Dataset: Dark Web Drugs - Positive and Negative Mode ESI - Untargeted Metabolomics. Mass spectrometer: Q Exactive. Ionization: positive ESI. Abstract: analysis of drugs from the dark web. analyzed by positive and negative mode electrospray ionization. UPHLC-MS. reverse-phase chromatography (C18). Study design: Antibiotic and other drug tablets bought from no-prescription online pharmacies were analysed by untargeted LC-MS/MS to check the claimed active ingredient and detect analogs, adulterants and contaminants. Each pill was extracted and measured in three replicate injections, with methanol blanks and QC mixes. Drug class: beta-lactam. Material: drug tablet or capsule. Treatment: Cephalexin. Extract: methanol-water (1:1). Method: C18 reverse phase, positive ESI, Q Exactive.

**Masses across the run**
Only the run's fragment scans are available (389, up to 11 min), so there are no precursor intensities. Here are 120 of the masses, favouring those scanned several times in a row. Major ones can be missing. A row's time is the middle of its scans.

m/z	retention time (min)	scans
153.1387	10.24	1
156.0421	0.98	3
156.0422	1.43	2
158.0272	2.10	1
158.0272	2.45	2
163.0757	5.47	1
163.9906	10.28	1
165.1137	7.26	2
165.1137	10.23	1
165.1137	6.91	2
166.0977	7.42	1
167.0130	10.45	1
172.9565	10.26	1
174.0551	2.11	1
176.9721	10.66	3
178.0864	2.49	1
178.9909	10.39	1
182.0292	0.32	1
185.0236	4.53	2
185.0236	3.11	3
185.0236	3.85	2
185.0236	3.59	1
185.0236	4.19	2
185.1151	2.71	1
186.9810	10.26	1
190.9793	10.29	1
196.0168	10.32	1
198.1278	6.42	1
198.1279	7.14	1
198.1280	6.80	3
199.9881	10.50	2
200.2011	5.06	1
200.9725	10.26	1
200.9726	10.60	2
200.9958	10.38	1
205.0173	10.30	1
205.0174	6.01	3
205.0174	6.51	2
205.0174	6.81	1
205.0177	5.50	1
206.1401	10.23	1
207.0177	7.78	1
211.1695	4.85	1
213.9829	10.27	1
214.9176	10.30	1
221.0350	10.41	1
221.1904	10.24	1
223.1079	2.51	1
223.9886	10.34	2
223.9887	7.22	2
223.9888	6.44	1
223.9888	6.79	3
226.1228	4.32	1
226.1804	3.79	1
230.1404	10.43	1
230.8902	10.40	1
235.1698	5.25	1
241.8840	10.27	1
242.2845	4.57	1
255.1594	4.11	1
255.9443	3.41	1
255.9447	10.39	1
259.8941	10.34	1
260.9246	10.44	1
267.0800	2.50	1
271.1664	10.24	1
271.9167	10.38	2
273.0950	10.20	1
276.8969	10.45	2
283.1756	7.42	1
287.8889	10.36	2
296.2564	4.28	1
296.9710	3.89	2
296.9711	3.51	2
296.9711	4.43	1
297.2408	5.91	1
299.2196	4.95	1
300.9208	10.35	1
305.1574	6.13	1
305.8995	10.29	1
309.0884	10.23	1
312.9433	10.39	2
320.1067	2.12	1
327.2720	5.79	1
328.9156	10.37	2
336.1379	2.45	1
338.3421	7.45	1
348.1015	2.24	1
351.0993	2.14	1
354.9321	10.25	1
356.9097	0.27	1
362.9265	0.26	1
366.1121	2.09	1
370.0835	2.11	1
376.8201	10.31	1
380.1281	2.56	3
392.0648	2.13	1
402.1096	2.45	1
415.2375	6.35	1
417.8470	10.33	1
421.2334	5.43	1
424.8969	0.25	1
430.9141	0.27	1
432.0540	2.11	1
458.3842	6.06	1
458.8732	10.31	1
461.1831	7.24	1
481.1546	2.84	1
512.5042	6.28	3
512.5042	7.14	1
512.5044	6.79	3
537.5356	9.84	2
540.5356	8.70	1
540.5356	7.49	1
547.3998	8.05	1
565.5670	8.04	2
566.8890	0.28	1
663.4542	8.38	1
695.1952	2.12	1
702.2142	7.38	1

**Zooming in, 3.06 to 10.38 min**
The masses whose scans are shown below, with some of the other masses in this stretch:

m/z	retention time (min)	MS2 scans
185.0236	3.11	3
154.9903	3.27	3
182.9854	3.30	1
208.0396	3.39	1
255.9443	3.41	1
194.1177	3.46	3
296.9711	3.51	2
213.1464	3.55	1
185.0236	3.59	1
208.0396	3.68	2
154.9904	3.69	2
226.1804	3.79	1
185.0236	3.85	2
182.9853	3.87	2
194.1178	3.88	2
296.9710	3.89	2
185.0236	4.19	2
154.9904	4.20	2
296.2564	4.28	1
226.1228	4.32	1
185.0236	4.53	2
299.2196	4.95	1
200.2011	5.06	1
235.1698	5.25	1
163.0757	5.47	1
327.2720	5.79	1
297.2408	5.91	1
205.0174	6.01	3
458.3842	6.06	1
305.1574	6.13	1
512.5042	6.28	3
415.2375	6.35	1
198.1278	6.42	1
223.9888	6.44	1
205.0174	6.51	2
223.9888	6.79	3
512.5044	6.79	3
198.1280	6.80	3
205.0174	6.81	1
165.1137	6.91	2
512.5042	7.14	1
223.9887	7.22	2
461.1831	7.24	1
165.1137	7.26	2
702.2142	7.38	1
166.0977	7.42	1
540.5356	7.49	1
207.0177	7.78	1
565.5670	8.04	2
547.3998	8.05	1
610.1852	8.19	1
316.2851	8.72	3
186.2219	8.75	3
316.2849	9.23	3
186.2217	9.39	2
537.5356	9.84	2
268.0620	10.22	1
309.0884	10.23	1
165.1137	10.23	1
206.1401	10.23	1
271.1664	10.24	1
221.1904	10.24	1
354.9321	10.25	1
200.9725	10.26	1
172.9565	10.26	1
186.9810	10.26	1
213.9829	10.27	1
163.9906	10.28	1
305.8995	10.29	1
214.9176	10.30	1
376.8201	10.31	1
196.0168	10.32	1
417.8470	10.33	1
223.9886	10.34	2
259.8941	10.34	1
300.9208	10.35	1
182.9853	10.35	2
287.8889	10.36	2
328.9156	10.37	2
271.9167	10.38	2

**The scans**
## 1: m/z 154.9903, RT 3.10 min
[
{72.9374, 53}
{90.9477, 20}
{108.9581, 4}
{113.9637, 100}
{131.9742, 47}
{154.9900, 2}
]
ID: Reads as inorganic or metal-containing ion. (p = 0.80)

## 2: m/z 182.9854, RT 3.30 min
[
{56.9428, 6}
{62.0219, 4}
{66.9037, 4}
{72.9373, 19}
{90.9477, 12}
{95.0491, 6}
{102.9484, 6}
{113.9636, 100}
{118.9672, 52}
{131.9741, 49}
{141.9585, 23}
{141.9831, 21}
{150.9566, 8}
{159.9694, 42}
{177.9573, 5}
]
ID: Reads as inorganic or metal-containing ion. (p = 0.80)

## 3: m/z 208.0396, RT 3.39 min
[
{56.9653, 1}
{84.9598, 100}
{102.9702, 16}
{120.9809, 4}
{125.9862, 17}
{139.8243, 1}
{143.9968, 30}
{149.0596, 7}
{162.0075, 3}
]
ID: Probably not a sample metabolite as such: calcium adduct ion, CaC7H10N3O2+. (p = 0.80)

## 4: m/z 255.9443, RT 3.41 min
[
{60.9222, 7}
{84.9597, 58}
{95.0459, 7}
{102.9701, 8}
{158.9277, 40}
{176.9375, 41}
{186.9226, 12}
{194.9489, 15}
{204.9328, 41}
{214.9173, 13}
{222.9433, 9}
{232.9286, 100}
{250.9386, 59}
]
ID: Reads as inorganic or metal-containing ion. (p = 0.80)

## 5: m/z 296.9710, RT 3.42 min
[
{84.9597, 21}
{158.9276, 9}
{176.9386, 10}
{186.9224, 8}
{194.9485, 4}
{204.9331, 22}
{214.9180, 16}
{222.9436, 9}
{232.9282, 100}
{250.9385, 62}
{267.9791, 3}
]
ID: Reads as inorganic or metal-containing ion. (p = 0.80)

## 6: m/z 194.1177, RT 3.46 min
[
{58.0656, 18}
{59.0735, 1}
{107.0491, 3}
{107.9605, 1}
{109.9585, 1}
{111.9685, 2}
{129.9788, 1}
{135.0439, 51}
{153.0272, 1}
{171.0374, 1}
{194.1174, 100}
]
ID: Mass differences fit C3H9N to 135.0439. [M]+ of C11H16NO2; best candidate, uncertain: (4-carboxyphenyl)methyl-trimethylazanium, C[N+](C)(C)Cc1ccc(C(=O)O)cc1. (p = 0.58).
Structure candidates for C11H16NO2 [M]+, most likely first:
0.58 (4-carboxyphenyl)methyl-trimethylazanium, C[N+](C)(C)Cc1ccc(C(=O)O)cc1
0.06 (3-carboxyphenyl)methyl-trimethylazanium, C[N+](C)(C)Cc1cccc(C(=O)O)c1
0.36 none of these

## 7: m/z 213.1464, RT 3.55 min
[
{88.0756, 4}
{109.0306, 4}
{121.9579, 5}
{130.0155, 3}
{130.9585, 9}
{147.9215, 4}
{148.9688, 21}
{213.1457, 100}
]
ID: Reads as inorganic or metal-containing ion. This scan alone may not settle the call. (p = 0.78)

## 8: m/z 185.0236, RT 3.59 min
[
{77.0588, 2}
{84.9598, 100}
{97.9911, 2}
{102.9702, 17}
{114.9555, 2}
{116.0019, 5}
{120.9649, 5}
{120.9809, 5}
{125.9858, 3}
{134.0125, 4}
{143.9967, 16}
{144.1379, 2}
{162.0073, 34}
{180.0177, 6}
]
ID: Probably not a sample metabolite as such: calcium adduct ion, CaC5H9N2O3+. (p = 0.93)

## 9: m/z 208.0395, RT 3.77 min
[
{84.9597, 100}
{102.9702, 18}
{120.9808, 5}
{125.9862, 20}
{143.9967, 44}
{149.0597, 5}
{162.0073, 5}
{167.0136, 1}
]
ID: Probably not a sample metabolite as such: calcium adduct ion, CaC7H10N3O2+. (p = 0.80)

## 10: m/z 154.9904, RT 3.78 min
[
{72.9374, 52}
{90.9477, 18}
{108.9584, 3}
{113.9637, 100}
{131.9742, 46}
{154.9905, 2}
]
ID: Reads as inorganic or metal-containing ion. (p = 0.80)

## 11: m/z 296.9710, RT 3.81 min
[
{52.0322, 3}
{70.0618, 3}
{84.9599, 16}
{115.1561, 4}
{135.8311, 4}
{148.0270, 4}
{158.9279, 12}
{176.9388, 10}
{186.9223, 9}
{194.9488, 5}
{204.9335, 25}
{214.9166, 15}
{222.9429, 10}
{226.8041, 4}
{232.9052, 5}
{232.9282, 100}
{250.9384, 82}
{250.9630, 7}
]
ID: Reads as inorganic or metal-containing ion. (p = 0.80)

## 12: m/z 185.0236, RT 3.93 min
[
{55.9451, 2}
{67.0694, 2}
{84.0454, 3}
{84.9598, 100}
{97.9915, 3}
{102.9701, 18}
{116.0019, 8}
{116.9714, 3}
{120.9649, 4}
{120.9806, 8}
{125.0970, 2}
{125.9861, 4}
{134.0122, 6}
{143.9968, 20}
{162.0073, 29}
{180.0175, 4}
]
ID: Probably not a sample metabolite as such: calcium adduct ion, CaC5H9N2O3+. (p = 0.93)

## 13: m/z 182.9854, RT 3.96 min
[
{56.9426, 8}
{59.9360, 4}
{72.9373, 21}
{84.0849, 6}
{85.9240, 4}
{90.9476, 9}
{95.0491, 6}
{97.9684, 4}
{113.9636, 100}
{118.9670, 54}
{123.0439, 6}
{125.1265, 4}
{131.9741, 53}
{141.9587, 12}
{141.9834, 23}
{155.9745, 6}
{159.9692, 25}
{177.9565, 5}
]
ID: Reads as inorganic or metal-containing ion. (p = 0.80)

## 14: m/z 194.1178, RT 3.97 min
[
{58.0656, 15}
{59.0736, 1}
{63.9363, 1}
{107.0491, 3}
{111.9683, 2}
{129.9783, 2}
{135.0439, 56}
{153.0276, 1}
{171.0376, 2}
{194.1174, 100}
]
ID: Mass differences fit C3H9N to 135.0439. [M]+ of C11H16NO2; best candidate, uncertain: (4-carboxyphenyl)methyl-trimethylazanium, C[N+](C)(C)Cc1ccc(C(=O)O)cc1. (p = 0.58).
Structure candidates for C11H16NO2 [M]+, most likely first:
0.58 (4-carboxyphenyl)methyl-trimethylazanium, C[N+](C)(C)Cc1ccc(C(=O)O)cc1
0.06 (3-carboxyphenyl)methyl-trimethylazanium, C[N+](C)(C)Cc1cccc(C(=O)O)c1
0.36 none of these

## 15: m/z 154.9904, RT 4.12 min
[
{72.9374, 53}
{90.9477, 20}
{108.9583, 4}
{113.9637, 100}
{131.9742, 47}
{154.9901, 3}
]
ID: Reads as inorganic or metal-containing ion. (p = 0.80)

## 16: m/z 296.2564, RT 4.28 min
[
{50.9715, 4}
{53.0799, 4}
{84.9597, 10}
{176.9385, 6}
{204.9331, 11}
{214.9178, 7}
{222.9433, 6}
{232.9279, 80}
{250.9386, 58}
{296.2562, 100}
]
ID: Reads as inorganic or metal-containing ion. (p = 0.80)

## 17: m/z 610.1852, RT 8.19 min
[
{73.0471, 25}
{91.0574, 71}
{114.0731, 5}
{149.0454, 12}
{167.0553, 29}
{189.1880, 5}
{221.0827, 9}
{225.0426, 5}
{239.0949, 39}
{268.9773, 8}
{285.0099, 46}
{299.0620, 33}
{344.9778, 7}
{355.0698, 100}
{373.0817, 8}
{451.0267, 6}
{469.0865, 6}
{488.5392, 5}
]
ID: Reads as siloxane background ion. (p = 0.95)

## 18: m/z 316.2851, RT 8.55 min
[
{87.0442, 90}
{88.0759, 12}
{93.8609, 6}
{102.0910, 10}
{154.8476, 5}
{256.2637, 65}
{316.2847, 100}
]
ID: Mass differences fit C2H4O2 to 256.2637. Tentatively 2-[dodecyl(2-hydroxyethyl)amino]ethyl acetate, CCCCCCCCCCCCN(CCO)CCOC(C)=O or a related isomer (C18H37NO3, [M+H]+). (p = 0.51).
Structure candidates for C18H37NO3 [M+H]+, most likely first:
0.35 2-[dodecyl(2-hydroxyethyl)amino]ethyl acetate, CCCCCCCCCCCCN(CCO)CCOC(C)=O
0.65 none of these

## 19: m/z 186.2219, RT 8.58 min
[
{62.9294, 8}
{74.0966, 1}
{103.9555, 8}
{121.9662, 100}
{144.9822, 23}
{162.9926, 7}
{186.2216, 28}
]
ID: Tentative composition C12H28N+. Some main peaks are unassigned, so the spectrum may be mixed.

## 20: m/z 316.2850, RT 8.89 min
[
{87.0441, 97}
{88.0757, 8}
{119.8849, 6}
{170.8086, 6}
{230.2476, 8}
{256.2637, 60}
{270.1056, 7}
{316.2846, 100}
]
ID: Mass differences fit C2H4O2 to 256.2637. Fragment formulas: 256.2637 C16H34NO+, 230.2476 C14H32NO+, 87.0441 C4H7O2+. Tentatively 2-[dodecyl(2-hydroxyethyl)amino]ethyl acetate, CCCCCCCCCCCCN(CCO)CCOC(C)=O or a related isomer (C18H37NO3, [M+H]+). (p = 0.51).
Structure candidates for C18H37NO3 [M+H]+, most likely first:
0.35 2-[dodecyl(2-hydroxyethyl)amino]ethyl acetate, CCCCCCCCCCCCN(CCO)CCOC(C)=O
0.65 none of these

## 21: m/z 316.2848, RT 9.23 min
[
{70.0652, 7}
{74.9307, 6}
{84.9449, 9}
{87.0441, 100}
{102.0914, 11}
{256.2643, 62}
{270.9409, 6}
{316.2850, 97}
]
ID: Mass differences fit C2H4O2 to 256.2643. Tentatively 2-[dodecyl(2-hydroxyethyl)amino]ethyl acetate, CCCCCCCCCCCCN(CCO)CCOC(C)=O or a related isomer (C18H37NO3, [M+H]+). (p = 0.51).
Structure candidates for C18H37NO3 [M+H]+, most likely first:
0.35 2-[dodecyl(2-hydroxyethyl)amino]ethyl acetate, CCCCCCCCCCCCN(CCO)CCOC(C)=O
0.65 none of these

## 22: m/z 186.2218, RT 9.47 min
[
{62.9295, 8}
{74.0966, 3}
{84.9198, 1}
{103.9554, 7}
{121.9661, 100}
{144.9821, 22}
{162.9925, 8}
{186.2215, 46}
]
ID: Tentative composition C12H28N+. Some main peaks are unassigned, so the spectrum may be mixed.

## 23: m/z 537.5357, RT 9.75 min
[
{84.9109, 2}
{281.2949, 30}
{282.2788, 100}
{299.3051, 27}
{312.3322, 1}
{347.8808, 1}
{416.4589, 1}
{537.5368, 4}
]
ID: Likely N-[2-(hexadecanoylamino)ethyl]hexadecanamide, CCCCCCCCCCCCCCCC(=O)NCCNC(=O)CCCCCCCCCCCCCCC or a close isomer (C34H68N2O2, [M+H]+). (p = 0.73)

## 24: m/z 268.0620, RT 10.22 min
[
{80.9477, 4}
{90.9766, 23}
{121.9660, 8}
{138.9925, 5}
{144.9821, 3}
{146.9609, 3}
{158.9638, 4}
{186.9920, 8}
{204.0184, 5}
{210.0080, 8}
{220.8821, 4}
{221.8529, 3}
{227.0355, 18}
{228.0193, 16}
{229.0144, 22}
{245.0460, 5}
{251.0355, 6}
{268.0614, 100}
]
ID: Probably not a sample metabolite as such: iron adduct ion, FeC9H16N4O2+. (p = 0.74)

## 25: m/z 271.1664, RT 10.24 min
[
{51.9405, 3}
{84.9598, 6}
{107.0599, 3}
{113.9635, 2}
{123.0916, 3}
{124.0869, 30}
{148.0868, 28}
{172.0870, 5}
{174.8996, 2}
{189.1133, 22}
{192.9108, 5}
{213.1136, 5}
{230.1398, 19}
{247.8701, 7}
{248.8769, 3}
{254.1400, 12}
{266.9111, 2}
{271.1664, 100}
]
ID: Reads as inorganic or metal-containing ion. This scan alone may not settle the call. (p = 0.76)

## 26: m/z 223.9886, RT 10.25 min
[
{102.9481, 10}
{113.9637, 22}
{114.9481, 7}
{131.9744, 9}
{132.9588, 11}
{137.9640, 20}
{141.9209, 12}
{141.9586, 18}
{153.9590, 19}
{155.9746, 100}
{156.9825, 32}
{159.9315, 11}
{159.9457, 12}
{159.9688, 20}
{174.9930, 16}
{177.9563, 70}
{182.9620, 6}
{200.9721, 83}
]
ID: Reads as inorganic or metal-containing ion. (p = 0.80)

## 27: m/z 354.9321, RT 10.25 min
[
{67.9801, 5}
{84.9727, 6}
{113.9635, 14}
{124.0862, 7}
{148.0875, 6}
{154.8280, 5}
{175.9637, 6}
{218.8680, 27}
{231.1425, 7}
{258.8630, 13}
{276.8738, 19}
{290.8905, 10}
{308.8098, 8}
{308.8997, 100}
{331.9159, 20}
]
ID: Reads as inorganic or metal-containing ion. (p = 0.80)

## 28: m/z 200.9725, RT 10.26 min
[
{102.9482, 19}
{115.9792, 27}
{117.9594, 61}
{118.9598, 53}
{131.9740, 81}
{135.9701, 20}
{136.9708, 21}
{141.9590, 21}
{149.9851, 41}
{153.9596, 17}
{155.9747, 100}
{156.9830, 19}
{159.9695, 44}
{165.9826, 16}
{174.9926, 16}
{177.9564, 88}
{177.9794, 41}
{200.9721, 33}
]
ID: Reads as inorganic or metal-containing ion. (p = 0.80)

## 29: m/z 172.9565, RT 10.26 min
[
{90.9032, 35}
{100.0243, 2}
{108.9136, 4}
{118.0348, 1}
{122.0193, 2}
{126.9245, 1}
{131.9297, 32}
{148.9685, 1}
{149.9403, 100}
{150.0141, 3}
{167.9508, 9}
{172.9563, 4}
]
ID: Reads as inorganic or metal-containing ion. (p = 0.80)

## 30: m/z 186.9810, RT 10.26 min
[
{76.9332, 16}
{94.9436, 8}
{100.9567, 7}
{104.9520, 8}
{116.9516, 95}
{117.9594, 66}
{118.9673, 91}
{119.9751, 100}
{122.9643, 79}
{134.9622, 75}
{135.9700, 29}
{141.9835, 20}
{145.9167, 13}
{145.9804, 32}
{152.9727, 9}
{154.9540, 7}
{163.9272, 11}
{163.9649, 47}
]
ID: Reads as inorganic or metal-containing ion. (p = 0.80)

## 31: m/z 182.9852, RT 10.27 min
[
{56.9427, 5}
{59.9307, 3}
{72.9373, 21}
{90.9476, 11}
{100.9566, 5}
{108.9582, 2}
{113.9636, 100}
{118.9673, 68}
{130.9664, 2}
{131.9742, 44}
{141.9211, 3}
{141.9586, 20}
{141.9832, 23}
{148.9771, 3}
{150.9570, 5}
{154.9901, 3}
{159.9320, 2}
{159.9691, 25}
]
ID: Probably not a sample metabolite as such: iron adduct ion, FeC5H7N2O2+. (p = 0.93)

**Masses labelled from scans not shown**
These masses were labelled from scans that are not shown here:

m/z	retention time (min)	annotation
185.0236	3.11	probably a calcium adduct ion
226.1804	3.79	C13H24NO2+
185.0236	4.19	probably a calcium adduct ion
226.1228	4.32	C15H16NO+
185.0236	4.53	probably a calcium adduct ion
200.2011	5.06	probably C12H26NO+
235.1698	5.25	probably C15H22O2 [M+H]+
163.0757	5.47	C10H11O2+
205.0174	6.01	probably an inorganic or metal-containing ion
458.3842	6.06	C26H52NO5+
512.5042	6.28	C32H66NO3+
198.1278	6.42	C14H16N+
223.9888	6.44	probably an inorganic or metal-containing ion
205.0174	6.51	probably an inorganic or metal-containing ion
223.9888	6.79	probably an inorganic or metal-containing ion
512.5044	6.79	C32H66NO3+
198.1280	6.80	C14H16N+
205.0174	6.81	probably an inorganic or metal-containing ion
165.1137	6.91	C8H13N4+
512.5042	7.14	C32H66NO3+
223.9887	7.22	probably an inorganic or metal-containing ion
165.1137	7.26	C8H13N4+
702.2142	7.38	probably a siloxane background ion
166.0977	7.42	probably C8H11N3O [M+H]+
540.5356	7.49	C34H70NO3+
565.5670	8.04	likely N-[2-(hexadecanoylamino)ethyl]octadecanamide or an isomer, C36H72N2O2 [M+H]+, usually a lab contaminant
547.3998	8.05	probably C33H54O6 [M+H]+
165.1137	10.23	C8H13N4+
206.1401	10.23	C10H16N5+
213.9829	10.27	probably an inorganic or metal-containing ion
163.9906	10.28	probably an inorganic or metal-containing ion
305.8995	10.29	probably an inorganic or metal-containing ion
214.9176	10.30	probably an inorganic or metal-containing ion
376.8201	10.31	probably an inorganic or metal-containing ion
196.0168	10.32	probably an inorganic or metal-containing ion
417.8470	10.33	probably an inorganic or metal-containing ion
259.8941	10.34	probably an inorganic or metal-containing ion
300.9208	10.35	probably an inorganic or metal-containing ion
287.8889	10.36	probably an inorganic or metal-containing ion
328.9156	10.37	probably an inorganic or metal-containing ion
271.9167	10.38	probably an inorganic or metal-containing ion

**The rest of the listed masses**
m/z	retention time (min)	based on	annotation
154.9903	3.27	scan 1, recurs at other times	probably an inorganic or metal-containing ion (perhaps background, or a peak's tail)
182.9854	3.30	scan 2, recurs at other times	probably an inorganic or metal-containing ion (perhaps background, or a peak's tail)
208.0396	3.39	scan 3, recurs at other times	probably a calcium adduct ion (perhaps background, or a peak's tail)
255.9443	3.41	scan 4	probably an inorganic or metal-containing ion
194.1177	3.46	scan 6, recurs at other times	tentatively (4-carboxyphenyl)methyl-trimethylazanium, C11H16NO2 [M]+, usually a lab contaminant (perhaps background, or a peak's tail)
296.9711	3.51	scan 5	probably an inorganic or metal-containing ion
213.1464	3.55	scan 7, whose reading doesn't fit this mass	no label
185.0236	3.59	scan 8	probably a calcium adduct ion
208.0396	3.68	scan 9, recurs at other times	probably a calcium adduct ion (perhaps background, or a peak's tail)
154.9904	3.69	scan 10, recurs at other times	probably an inorganic or metal-containing ion (perhaps background, or a peak's tail)
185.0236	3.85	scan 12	probably a calcium adduct ion
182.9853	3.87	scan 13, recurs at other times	probably an inorganic or metal-containing ion (perhaps background, or a peak's tail)
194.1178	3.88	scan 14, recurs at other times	tentatively (4-carboxyphenyl)methyl-trimethylazanium, C11H16NO2 [M]+, usually a lab contaminant (perhaps background, or a peak's tail)
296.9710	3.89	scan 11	probably an inorganic or metal-containing ion
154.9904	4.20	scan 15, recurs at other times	probably an inorganic or metal-containing ion (perhaps background, or a peak's tail)
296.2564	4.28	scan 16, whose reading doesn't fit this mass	no label
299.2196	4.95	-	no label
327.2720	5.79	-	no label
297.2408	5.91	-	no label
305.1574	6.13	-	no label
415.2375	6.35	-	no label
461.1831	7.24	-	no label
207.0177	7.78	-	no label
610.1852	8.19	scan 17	probably a siloxane background ion
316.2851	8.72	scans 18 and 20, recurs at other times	tentatively 2-[dodecyl(2-hydroxyethyl)amino]ethyl acetate or an isomer, C18H37NO3 [M+H]+, usually a lab contaminant (perhaps background, or a peak's tail)
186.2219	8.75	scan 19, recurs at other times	tentatively C12H28N+ (the spectrum may be mixed) (perhaps background, or a peak's tail)
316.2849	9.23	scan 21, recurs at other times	tentatively 2-[dodecyl(2-hydroxyethyl)amino]ethyl acetate or an isomer, C18H37NO3 [M+H]+, usually a lab contaminant (perhaps background, or a peak's tail)
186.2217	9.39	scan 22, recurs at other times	tentatively C12H28N+ (the spectrum may be mixed) (perhaps background, or a peak's tail)
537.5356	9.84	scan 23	likely N-[2-(hexadecanoylamino)ethyl]hexadecanamide or an isomer, C34H68N2O2 [M+H]+, usually a lab contaminant
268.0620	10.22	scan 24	probably an iron adduct ion
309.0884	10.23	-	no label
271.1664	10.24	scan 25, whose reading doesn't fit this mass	no label
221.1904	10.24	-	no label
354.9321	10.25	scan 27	probably an inorganic or metal-containing ion
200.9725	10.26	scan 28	probably an inorganic or metal-containing ion
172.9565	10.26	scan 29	probably an inorganic or metal-containing ion
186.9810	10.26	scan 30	probably an inorganic or metal-containing ion
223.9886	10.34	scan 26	probably an inorganic or metal-containing ion
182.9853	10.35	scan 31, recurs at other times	probably an iron adduct ion (perhaps background, or a peak's tail)